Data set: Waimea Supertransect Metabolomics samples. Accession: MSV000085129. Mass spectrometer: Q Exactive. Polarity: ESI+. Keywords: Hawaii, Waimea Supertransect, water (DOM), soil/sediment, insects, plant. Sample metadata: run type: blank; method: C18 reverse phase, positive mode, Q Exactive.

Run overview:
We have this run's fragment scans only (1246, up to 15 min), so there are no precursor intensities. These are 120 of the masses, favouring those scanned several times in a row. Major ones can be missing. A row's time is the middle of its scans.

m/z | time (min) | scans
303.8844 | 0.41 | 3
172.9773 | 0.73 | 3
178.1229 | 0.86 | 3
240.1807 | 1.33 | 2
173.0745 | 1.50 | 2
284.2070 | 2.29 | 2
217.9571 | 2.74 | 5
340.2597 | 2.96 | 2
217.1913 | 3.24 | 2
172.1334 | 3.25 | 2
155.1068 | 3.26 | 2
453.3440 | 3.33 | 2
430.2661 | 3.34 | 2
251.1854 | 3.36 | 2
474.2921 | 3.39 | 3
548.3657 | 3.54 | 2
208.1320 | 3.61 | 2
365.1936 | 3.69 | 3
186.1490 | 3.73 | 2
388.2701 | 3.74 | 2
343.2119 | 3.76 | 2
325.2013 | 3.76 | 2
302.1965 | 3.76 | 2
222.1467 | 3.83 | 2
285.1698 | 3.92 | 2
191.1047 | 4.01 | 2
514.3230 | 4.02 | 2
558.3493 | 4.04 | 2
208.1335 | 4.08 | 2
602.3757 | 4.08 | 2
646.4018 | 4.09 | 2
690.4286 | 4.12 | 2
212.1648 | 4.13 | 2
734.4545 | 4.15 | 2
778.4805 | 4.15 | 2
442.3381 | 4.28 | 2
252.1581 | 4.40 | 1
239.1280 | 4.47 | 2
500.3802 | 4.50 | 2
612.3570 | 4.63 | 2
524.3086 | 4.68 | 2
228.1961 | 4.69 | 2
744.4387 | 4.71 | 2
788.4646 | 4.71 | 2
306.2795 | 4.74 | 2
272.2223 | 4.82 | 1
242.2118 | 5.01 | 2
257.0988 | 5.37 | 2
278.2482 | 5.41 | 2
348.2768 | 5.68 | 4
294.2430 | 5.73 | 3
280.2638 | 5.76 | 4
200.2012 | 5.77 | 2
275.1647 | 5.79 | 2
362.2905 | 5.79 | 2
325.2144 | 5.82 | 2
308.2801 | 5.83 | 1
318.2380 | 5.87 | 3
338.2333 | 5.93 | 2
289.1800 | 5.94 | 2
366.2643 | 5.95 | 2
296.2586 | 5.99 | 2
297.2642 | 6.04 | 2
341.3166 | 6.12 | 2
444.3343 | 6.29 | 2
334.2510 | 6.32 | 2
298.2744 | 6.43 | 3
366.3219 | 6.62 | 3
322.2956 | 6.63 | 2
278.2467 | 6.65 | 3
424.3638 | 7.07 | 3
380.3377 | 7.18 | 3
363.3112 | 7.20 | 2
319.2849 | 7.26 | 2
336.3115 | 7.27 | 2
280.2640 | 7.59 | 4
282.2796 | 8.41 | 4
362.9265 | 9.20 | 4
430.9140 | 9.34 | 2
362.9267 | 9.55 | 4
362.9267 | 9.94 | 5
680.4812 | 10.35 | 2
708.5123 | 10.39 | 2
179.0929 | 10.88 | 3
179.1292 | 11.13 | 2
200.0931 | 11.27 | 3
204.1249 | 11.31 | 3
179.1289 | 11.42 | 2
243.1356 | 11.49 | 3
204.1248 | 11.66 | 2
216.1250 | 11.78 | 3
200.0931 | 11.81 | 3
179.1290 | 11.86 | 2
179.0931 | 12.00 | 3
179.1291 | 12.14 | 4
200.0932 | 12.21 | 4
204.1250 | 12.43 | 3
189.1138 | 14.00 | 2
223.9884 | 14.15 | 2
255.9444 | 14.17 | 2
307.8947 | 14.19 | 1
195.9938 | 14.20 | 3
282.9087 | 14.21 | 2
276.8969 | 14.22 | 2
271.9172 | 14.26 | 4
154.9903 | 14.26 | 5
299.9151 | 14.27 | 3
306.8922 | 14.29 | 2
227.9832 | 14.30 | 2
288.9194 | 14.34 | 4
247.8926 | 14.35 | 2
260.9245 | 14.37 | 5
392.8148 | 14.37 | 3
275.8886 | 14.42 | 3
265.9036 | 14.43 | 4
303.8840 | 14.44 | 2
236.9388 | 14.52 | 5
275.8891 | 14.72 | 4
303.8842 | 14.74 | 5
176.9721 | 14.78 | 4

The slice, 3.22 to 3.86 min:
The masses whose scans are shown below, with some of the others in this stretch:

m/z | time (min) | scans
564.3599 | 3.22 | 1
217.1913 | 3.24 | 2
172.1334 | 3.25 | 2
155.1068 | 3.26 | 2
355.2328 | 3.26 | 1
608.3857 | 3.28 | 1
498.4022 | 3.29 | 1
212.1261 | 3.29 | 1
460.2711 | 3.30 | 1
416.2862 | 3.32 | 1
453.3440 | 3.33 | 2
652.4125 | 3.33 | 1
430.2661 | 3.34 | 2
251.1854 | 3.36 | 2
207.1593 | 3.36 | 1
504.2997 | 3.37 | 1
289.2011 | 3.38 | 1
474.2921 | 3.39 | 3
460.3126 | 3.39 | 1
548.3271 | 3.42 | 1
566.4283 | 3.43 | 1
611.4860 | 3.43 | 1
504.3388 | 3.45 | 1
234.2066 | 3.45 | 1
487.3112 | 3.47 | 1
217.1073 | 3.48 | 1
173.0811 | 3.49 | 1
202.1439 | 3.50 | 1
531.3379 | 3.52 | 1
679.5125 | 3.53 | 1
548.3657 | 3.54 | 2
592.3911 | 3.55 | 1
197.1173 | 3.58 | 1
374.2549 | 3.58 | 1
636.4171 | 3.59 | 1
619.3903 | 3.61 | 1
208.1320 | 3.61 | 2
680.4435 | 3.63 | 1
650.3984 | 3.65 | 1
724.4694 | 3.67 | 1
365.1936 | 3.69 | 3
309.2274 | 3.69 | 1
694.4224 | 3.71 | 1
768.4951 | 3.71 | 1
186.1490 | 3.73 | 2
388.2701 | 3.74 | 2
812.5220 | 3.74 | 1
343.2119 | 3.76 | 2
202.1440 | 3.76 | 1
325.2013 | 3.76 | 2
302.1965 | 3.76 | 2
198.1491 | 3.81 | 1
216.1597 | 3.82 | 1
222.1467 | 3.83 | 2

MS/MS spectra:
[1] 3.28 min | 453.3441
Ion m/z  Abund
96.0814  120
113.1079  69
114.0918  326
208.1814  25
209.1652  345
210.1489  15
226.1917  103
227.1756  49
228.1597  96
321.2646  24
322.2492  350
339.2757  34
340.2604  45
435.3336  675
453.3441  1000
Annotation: The ion is C24H45N4O4+. Likely class: Lactams.

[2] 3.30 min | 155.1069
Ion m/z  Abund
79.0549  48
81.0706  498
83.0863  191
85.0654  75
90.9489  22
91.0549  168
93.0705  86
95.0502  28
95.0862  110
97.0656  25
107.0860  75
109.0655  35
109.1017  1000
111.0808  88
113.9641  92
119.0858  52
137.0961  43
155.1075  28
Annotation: Fragment formulas: 109.1017 C8H13+, 83.0863 C6H11+, 81.0706 C6H9+. The ion is C9H15O2+.

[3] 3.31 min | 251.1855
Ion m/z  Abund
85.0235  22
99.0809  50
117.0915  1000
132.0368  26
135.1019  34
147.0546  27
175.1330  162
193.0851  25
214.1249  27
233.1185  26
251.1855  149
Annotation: Assigned product ions: 175.1330 C9H19O3+, 117.0915 C6H13O2+, 99.0809 C6H11O+. C12H27O5+; most likely C12H26O5 as [M+H]+. No structure assigned. Likely class: Organooxygen compounds.
Structure candidates for C12H26O5 [M+H]+, most likely first: CC(O)COCC(C)OC(C)COCC(C)O, p=0.29; Tetrapropylene glycol, CC(O)COC(C)COC(C)COC(C)CO, p=0.18; CC(O)COC(C)COCC(C)OCC(C)O, p=0.17; 1-[2-[2-(2-hydroxypropoxy)propoxy]propoxy]propan-2-ol, CC(O)COCC(C)OCC(C)OCC(C)O, p=0.09; 3-[3-[3-(3-hydroxypropoxy)propoxy]propoxy]propan-1-ol, OCCCOCCCOCCCOCCCO, p=0.09; not listed, p=0.18

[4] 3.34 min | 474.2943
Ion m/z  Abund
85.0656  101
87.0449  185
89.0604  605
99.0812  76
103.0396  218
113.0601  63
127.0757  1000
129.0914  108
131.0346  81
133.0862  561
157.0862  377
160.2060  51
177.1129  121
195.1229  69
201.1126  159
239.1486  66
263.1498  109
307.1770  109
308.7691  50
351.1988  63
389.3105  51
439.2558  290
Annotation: Assigned ions: 127.0757 C7H11O2+, 89.0604 C4H9O2+. C20H44NO11+; most likely C20H40O11 as [M+NH4]+. No structure assigned.

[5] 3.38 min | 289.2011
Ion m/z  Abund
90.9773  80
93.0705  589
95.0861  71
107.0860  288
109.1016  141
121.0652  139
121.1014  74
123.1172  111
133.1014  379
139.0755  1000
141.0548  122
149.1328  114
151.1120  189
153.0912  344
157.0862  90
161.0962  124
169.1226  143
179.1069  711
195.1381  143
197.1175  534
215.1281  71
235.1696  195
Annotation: Fragments: 235.1696 C15H23O2+, 153.0912 C9H13O2+, 139.0755 C8H11O2+, 133.1014 C10H13+, 107.0860 C8H11+, 93.0705 C7H9+. The ion is C15H29O5+.

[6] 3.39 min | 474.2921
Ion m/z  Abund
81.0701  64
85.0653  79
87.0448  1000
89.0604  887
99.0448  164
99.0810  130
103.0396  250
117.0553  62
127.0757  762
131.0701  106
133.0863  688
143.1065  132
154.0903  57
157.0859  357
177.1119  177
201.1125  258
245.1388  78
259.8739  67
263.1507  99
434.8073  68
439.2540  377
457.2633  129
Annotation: Assigned product ions: 439.2540 C20H39O10+, 157.0859 C8H13O3+, 133.0863 C6H13O3+, 127.0757 C7H11O2+, 89.0604 C4H9O2+, 87.0448 C4H7O2+. C20H44NO11+; most likely C20H40O11 as [M+NH4]+. No structure assigned.

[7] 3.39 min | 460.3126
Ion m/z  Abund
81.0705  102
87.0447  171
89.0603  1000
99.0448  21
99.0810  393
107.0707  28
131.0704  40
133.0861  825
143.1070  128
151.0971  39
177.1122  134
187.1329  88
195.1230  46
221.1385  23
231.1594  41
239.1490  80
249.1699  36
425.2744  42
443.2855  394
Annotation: Assigned product ions: 443.2855 C20H43O10+, 133.0861 C6H13O3+, 99.0810 C6H11O+, 89.0603 C4H9O2+. C20H46NO10+; most likely C20H42O10 as [M+NH4]+. No structure assigned. Likely class: Organooxygen compounds.

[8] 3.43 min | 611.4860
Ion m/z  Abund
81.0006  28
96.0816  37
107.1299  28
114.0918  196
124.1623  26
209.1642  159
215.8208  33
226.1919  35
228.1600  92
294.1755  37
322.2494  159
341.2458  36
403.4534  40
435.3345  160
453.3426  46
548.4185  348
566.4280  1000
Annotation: Low-mass fragments fit 114.0918 C6H12NO+.

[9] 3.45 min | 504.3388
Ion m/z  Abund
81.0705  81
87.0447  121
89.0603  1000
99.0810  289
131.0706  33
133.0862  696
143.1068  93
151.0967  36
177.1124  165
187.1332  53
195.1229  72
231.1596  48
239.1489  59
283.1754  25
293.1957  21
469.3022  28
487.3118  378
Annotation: Peaks explained: 487.3118 C22H47O11+, 177.1124 C8H17O4+, 133.0862 C6H13O3+, 99.0810 C6H11O+, 89.0603 C4H9O2+, 87.0447 C4H7O2+. C22H50NO11+; most likely C22H46O11 as [M+NH4]+. No structure assigned. Likely class: Organooxygen compounds.

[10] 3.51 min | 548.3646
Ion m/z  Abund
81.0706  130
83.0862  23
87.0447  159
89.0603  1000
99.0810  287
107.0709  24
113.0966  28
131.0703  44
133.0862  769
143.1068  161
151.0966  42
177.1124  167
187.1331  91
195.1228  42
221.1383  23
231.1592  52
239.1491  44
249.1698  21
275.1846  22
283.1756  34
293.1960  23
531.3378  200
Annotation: Assigned product ions: 531.3378 C24H51O12+, 177.1124 C8H17O4+, 143.1068 C8H15O2+, 133.0862 C6H13O3+, 99.0810 C6H11O+, 89.0603 C4H9O2+. C24H54NO12+; most likely C24H50O12 as [M+NH4]+. No structure assigned. Likely class: Organooxygen compounds.

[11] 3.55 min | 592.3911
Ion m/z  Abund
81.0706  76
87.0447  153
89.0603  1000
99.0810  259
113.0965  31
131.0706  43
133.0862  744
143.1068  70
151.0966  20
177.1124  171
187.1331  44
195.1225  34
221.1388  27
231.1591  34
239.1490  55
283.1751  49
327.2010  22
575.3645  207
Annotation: Assigned product ions: 575.3645 C26H55O13+, 133.0862 C6H13O3+, 89.0603 C4H9O2+. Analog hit: dodecaethylene glycol | OCCOCCOCCOCCOCCOCCOCCOCCOCCOCCOCCOCCO | [M+NH4]+ | delta +28.0313 | +C2H4. Likely C26H54O13, observed as [M+NH4]+. The link is tentative.

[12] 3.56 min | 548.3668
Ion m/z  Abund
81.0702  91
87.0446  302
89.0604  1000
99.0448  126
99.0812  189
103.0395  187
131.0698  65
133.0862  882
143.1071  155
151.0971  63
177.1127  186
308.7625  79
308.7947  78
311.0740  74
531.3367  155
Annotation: Assigned ions: 177.1127 C8H17O4+, 133.0862 C6H13O3+, 103.0395 C4H7O3+, 99.0812 C6H11O+, 89.0604 C4H9O2+, 87.0446 C4H7O2+. C24H54NO12+; most likely C24H50O12 as [M+NH4]+. No structure assigned. Likely class: Organooxygen compounds.

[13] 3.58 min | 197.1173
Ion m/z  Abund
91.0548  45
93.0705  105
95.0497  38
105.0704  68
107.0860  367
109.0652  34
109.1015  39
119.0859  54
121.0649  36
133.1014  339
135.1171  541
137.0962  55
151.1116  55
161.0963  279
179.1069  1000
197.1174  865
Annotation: Fragment formulas: 179.1069 C11H15O2+, 161.0963 C11H13O+, 135.1171 C10H15+, 133.1014 C10H13+, 107.0860 C8H11+, 93.0705 C7H9+. Level 2: Loliolide | C11H16O3 | [M+H]+ | C1C(O)CC2(C)OC(=O)C=C2C1(C)C. Class: Organoheterocyclic compounds > Benzofurans.

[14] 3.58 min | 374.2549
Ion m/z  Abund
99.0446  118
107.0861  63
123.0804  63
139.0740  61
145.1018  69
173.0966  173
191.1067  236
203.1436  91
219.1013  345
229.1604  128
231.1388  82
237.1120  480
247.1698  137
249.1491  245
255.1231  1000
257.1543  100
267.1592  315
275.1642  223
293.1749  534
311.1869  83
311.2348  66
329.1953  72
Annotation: Probably not a sample metabolite as such: calcium adduct ion, CaC14H39N4O3Na+.

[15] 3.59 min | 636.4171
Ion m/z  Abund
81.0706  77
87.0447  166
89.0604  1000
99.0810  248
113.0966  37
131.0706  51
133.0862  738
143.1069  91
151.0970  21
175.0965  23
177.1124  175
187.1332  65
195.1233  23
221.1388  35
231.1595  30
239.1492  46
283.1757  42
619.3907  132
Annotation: Fragments: 619.3907 C28H59O14+, 177.1124 C8H17O4+, 133.0862 C6H13O3+, 99.0810 C6H11O+, 89.0604 C4H9O2+, 87.0447 C4H7O2+. C28H62NO14+; most likely C28H58O14 as [M+NH4]+. No structure assigned.

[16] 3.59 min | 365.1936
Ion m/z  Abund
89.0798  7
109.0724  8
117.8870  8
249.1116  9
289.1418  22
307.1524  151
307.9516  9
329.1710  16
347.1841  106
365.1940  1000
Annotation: Assigned ions: 347.1841 C18H28NaO5+, 307.1524 C15H24NaO5+, 289.1418 C15H22NaO4+, 249.1116 C12H18NaO4+. C18H30NaO6+; most likely C18H30O6 as [M+Na]+. No structure assigned.
Structure candidates for C18H30O6 [M+Na]+, most likely first: 2,3-Dinor-TXB2 (LMFA03030003), CCCCCC(O)C=CC1OC(O)CC(O)C1CC=CCC(=O)O, p=0.06; 2,3-Dinor-6-keto-prostaglandin F1 a, CCCCCC(O)C=CC1C(O)CC(O)C1CC(=O)CCC(=O)O, p=0.05; not listed, p=0.89

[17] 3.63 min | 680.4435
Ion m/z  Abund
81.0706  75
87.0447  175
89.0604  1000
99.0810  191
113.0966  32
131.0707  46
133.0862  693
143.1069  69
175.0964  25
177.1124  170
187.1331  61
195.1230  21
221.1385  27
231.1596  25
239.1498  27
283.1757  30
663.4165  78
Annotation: Assigned product ions: 133.0862 C6H13O3+, 89.0604 C4H9O2+. [M+NH4]+ of C30H62O15; a weak lead is OCCOCCOCCOCCOCCOCCOCCCCOCCOCCOCCOCCOCCOCCOCCO or something close to it. Likely class: Organooxygen compounds.

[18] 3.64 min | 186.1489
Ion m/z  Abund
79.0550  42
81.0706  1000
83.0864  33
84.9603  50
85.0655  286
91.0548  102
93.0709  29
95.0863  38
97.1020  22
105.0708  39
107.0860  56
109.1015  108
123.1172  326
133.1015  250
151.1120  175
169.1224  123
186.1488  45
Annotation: Fragment formulas: 169.1224 C10H17O2+, 151.1120 C10H15O+, 133.1015 C10H13+, 123.1172 C9H15+, 85.0655 C5H9O+, 81.0706 C6H9+. The ion is C10H20NO2+.

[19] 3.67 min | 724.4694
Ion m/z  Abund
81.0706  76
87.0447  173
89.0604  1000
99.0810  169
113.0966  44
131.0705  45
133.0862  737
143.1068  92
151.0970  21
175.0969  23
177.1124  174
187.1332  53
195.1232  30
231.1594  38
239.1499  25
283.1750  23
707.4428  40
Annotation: Fragment formulas: 133.0862 C6H13O3+, 89.0604 C4H9O2+. Best ion formula, uncertain: C32H70NO16+.
Structure candidates for C32H66O16 [M+NH4]+, most likely first: OCCOCCOCCOCCOCCOCCOCCOCCCCOCCOCCOCCOCCOCCOCCOCCO (in silico), p=0.11; CCOCCOCCOCCOCCOCCOCCOCCOCCOCCOCCOCCOCCOCCOCCOCCO, p=0.04; not listed, p=0.85

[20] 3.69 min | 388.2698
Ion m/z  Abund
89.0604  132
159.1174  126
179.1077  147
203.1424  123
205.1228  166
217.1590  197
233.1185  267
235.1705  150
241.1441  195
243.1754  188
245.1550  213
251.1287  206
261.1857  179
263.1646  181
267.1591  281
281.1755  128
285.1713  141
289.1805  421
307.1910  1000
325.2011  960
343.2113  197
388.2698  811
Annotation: Fragment formulas: 325.2011 C18H29O5+, 307.1910 C18H27O4+. Best ion formula, uncertain: C20H38NO6+.

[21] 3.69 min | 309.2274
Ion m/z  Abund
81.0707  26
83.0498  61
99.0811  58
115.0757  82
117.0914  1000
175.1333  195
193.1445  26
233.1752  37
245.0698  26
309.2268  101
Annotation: Fragment formulas: 175.1333 C9H19O3+, 117.0914 C6H13O2+. [M+H]+ of C15H32O6; a weak lead is PPG (5), CC(O)COC(C)COC(C)COC(C)COC(C)CO or something close to it. Likely class: Organooxygen compounds.
Structure candidates for C15H32O6 [M+H]+, most likely first: PPG (5), CC(O)COC(C)COC(C)COC(C)COC(C)CO, p=0.20; OCCCOCCCOCCCOCCCOCCCO, p=0.10; CC(O)COCC(C)OC(C)COCC(C)OC(C)CO, p=0.08; CC(O)COC(C)COCC(C)OCC(C)OCC(C)O, p=0.05; CC(O)COCC(C)OCC(C)OCC(C)OCC(C)O (in silico), p=0.03; not listed, p=0.54

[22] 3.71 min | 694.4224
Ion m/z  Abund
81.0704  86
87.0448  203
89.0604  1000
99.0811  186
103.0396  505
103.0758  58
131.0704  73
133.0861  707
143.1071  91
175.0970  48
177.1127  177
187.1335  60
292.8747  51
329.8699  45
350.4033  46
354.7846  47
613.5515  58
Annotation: Assigned ions: 133.0861 C6H13O3+, 103.0396 C4H7O3+, 89.0604 C4H9O2+. C30H64NO16+; most likely C30H60O16 as [M+NH4]+. No structure assigned.

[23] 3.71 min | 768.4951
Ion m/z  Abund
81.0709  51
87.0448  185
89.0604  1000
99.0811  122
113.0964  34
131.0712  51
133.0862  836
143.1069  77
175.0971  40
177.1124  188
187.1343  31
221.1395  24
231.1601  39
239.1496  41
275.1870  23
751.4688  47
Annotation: Fragments: 177.1124 C8H17O4+, 143.1069 C8H15O2+, 133.0862 C6H13O3+, 99.0811 C6H11O+, 89.0604 C4H9O2+, 87.0448 C4H7O2+. C34H74NO17+; most likely C34H70O17 as [M+NH4]+. No structure assigned. Likely class: Organooxygen compounds.
Structure candidates for C34H70O17 [M+NH4]+, most likely first: CCC(CO)(COCCOCCOCCOCCOCCOCCOCCO)COCCOCCOCCOCCOCCOCCOCCO (in silico), p=0.07; CCC(COCCOCCOCCOCCO)(COCCOCCOCCOCCOCCO)COCCOCCOCCOCCOCCO (in silico), p=0.04; not listed, p=0.89

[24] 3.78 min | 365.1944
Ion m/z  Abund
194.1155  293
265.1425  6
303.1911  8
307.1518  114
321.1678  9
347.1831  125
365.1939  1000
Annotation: Fragment formulas: 347.1831 C18H28NaO5+, 307.1518 C15H24NaO5+. C18H30NaO6+; most likely C18H30O6 as [M+Na]+. No structure assigned.

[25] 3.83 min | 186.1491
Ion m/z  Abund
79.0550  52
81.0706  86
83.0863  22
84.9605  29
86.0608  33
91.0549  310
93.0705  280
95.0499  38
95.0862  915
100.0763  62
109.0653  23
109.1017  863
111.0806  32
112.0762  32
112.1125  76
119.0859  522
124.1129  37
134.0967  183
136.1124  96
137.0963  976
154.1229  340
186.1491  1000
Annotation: Fragment formulas: 137.0963 C9H13O+, 119.0859 C9H11+, 109.1017 C8H13+, 95.0862 C7H11+. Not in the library, but it fragments like gabapentin (NCC1(CC(=O)O)CCCCC1) offset by +14.0157 = +CH2. That gives C10H19NO2 ([M+H]+). Probably one more CH2 (methylated form or homolog); the site is not known. The scaffold is a hypothesis.

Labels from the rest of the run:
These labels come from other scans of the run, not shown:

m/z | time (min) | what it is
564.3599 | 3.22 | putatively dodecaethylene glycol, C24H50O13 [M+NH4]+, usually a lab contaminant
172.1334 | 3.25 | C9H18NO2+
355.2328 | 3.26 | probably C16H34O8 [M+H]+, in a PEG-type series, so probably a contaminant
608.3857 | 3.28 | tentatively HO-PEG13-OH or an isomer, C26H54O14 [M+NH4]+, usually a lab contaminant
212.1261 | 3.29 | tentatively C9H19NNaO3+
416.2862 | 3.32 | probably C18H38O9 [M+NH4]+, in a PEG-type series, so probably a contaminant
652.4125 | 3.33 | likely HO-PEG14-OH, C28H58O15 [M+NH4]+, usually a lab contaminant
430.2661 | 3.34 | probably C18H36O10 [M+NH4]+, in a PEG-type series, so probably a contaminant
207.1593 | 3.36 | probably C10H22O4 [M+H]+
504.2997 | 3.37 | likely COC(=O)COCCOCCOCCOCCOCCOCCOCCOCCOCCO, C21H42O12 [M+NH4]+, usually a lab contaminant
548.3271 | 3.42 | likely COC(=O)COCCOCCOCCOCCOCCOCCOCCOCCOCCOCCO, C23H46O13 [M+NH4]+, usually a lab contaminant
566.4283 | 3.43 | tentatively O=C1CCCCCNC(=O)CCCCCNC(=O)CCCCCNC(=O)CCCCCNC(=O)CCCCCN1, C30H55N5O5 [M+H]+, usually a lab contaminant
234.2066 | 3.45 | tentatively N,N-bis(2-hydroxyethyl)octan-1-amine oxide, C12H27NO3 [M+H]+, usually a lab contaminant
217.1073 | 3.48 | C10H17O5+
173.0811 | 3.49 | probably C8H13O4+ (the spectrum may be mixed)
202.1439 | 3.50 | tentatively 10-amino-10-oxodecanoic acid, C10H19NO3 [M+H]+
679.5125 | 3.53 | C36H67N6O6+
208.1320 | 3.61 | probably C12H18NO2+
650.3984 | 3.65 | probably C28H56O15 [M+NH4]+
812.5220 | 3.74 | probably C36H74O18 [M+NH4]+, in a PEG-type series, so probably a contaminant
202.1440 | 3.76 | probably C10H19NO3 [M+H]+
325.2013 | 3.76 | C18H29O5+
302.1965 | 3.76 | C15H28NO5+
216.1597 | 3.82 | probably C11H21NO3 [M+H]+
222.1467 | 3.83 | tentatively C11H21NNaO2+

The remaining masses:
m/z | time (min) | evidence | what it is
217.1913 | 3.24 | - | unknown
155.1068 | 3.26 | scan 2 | C9H15O2+
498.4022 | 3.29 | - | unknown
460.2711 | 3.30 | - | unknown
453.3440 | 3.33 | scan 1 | C24H45N4O4+
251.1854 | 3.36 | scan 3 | probably C12H26O5 [M+H]+
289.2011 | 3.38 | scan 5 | C15H29O5+
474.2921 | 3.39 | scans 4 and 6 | probably C20H40O11 [M+NH4]+, in a PEG-type series, so probably a contaminant
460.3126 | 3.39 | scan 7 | probably C20H42O10 [M+NH4]+, in a PEG-type series, so probably a contaminant
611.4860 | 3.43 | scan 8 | unknown
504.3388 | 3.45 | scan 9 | probably C22H46O11 [M+NH4]+, in a PEG-type series, so probably a contaminant
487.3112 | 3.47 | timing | probably [M+H]+ of the molecule that gives 504.3388 (C22H46O11), in a PEG-type series, so probably a contaminant
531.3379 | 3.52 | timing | probably [M+H]+ of the molecule that gives 548.3657 (C24H50O12), in a PEG-type series, so probably a contaminant
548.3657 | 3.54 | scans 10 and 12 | probably C24H50O12 [M+NH4]+, in a PEG-type series, so probably a contaminant
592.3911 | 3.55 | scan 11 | probably C26H54O13 [M+NH4]+, in a PEG-type series, so probably a contaminant
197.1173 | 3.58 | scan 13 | putatively Loliolide, C11H16O3 [M+H]+
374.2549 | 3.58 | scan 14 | probably a calcium adduct ion
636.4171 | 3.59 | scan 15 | probably C28H58O14 [M+NH4]+, in a PEG-type series, so probably a contaminant
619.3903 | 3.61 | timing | probably [M+H]+ of the molecule that gives 636.4171 (C28H58O14), in a PEG-type series, so probably a contaminant
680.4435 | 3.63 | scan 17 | tentatively OCCOCCOCCOCCOCCOCCOCCCCOCCOCCOCCOCCOCCOCCOCCO or an isomer, C30H62O15 [M+NH4]+, usually a lab contaminant
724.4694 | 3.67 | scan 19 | tentatively C32H70NO16+, in a PEG-type series, so probably a contaminant
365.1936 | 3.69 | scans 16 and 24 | probably C18H30O6 [M+Na]+
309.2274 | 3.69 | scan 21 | tentatively PPG (5) or an isomer, C15H32O6 [M+H]+, usually a lab contaminant
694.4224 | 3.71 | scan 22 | probably C30H60O16 [M+NH4]+
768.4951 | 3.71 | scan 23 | probably C34H70O17 [M+NH4]+, in a PEG-type series, so probably a contaminant
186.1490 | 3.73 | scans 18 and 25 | probably C10H19NO2 [M+H]+
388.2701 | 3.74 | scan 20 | tentatively C20H38NO6+
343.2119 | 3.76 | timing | probably [M+H]+ of the molecule that gives 365.1936 (C18H30O6)
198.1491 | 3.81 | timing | probably [M+H-H2O]+ of the molecule that gives 216.1597 (C11H21NO3)

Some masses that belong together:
- At 3.45 min, 2 masses probably come from one molecule, C22H46O11, in a PEG-type series, so probably a contaminant: 504.3388 [M+NH4]+ and 487.3112 [M+H]+.
- At 3.54 min, 2 masses probably come from one molecule, C24H50O12, in a PEG-type series, so probably a contaminant: 548.3657 [M+NH4]+ and 531.3379 [M+H]+.
- At 3.59 min, 2 masses probably come from one molecule, C28H58O14, in a PEG-type series, so probably a contaminant: 636.4171 [M+NH4]+ and 619.3903 [M+H]+.
- At 3.69 min, 2 masses probably come from one molecule, C18H30O6: 365.1936 [M+Na]+ and 343.2119 [M+H]+.
- At 3.82 min, 2 masses probably come from one molecule, C11H21NO3: 216.1597 [M+H]+ and 198.1491 [M+H-H2O]+.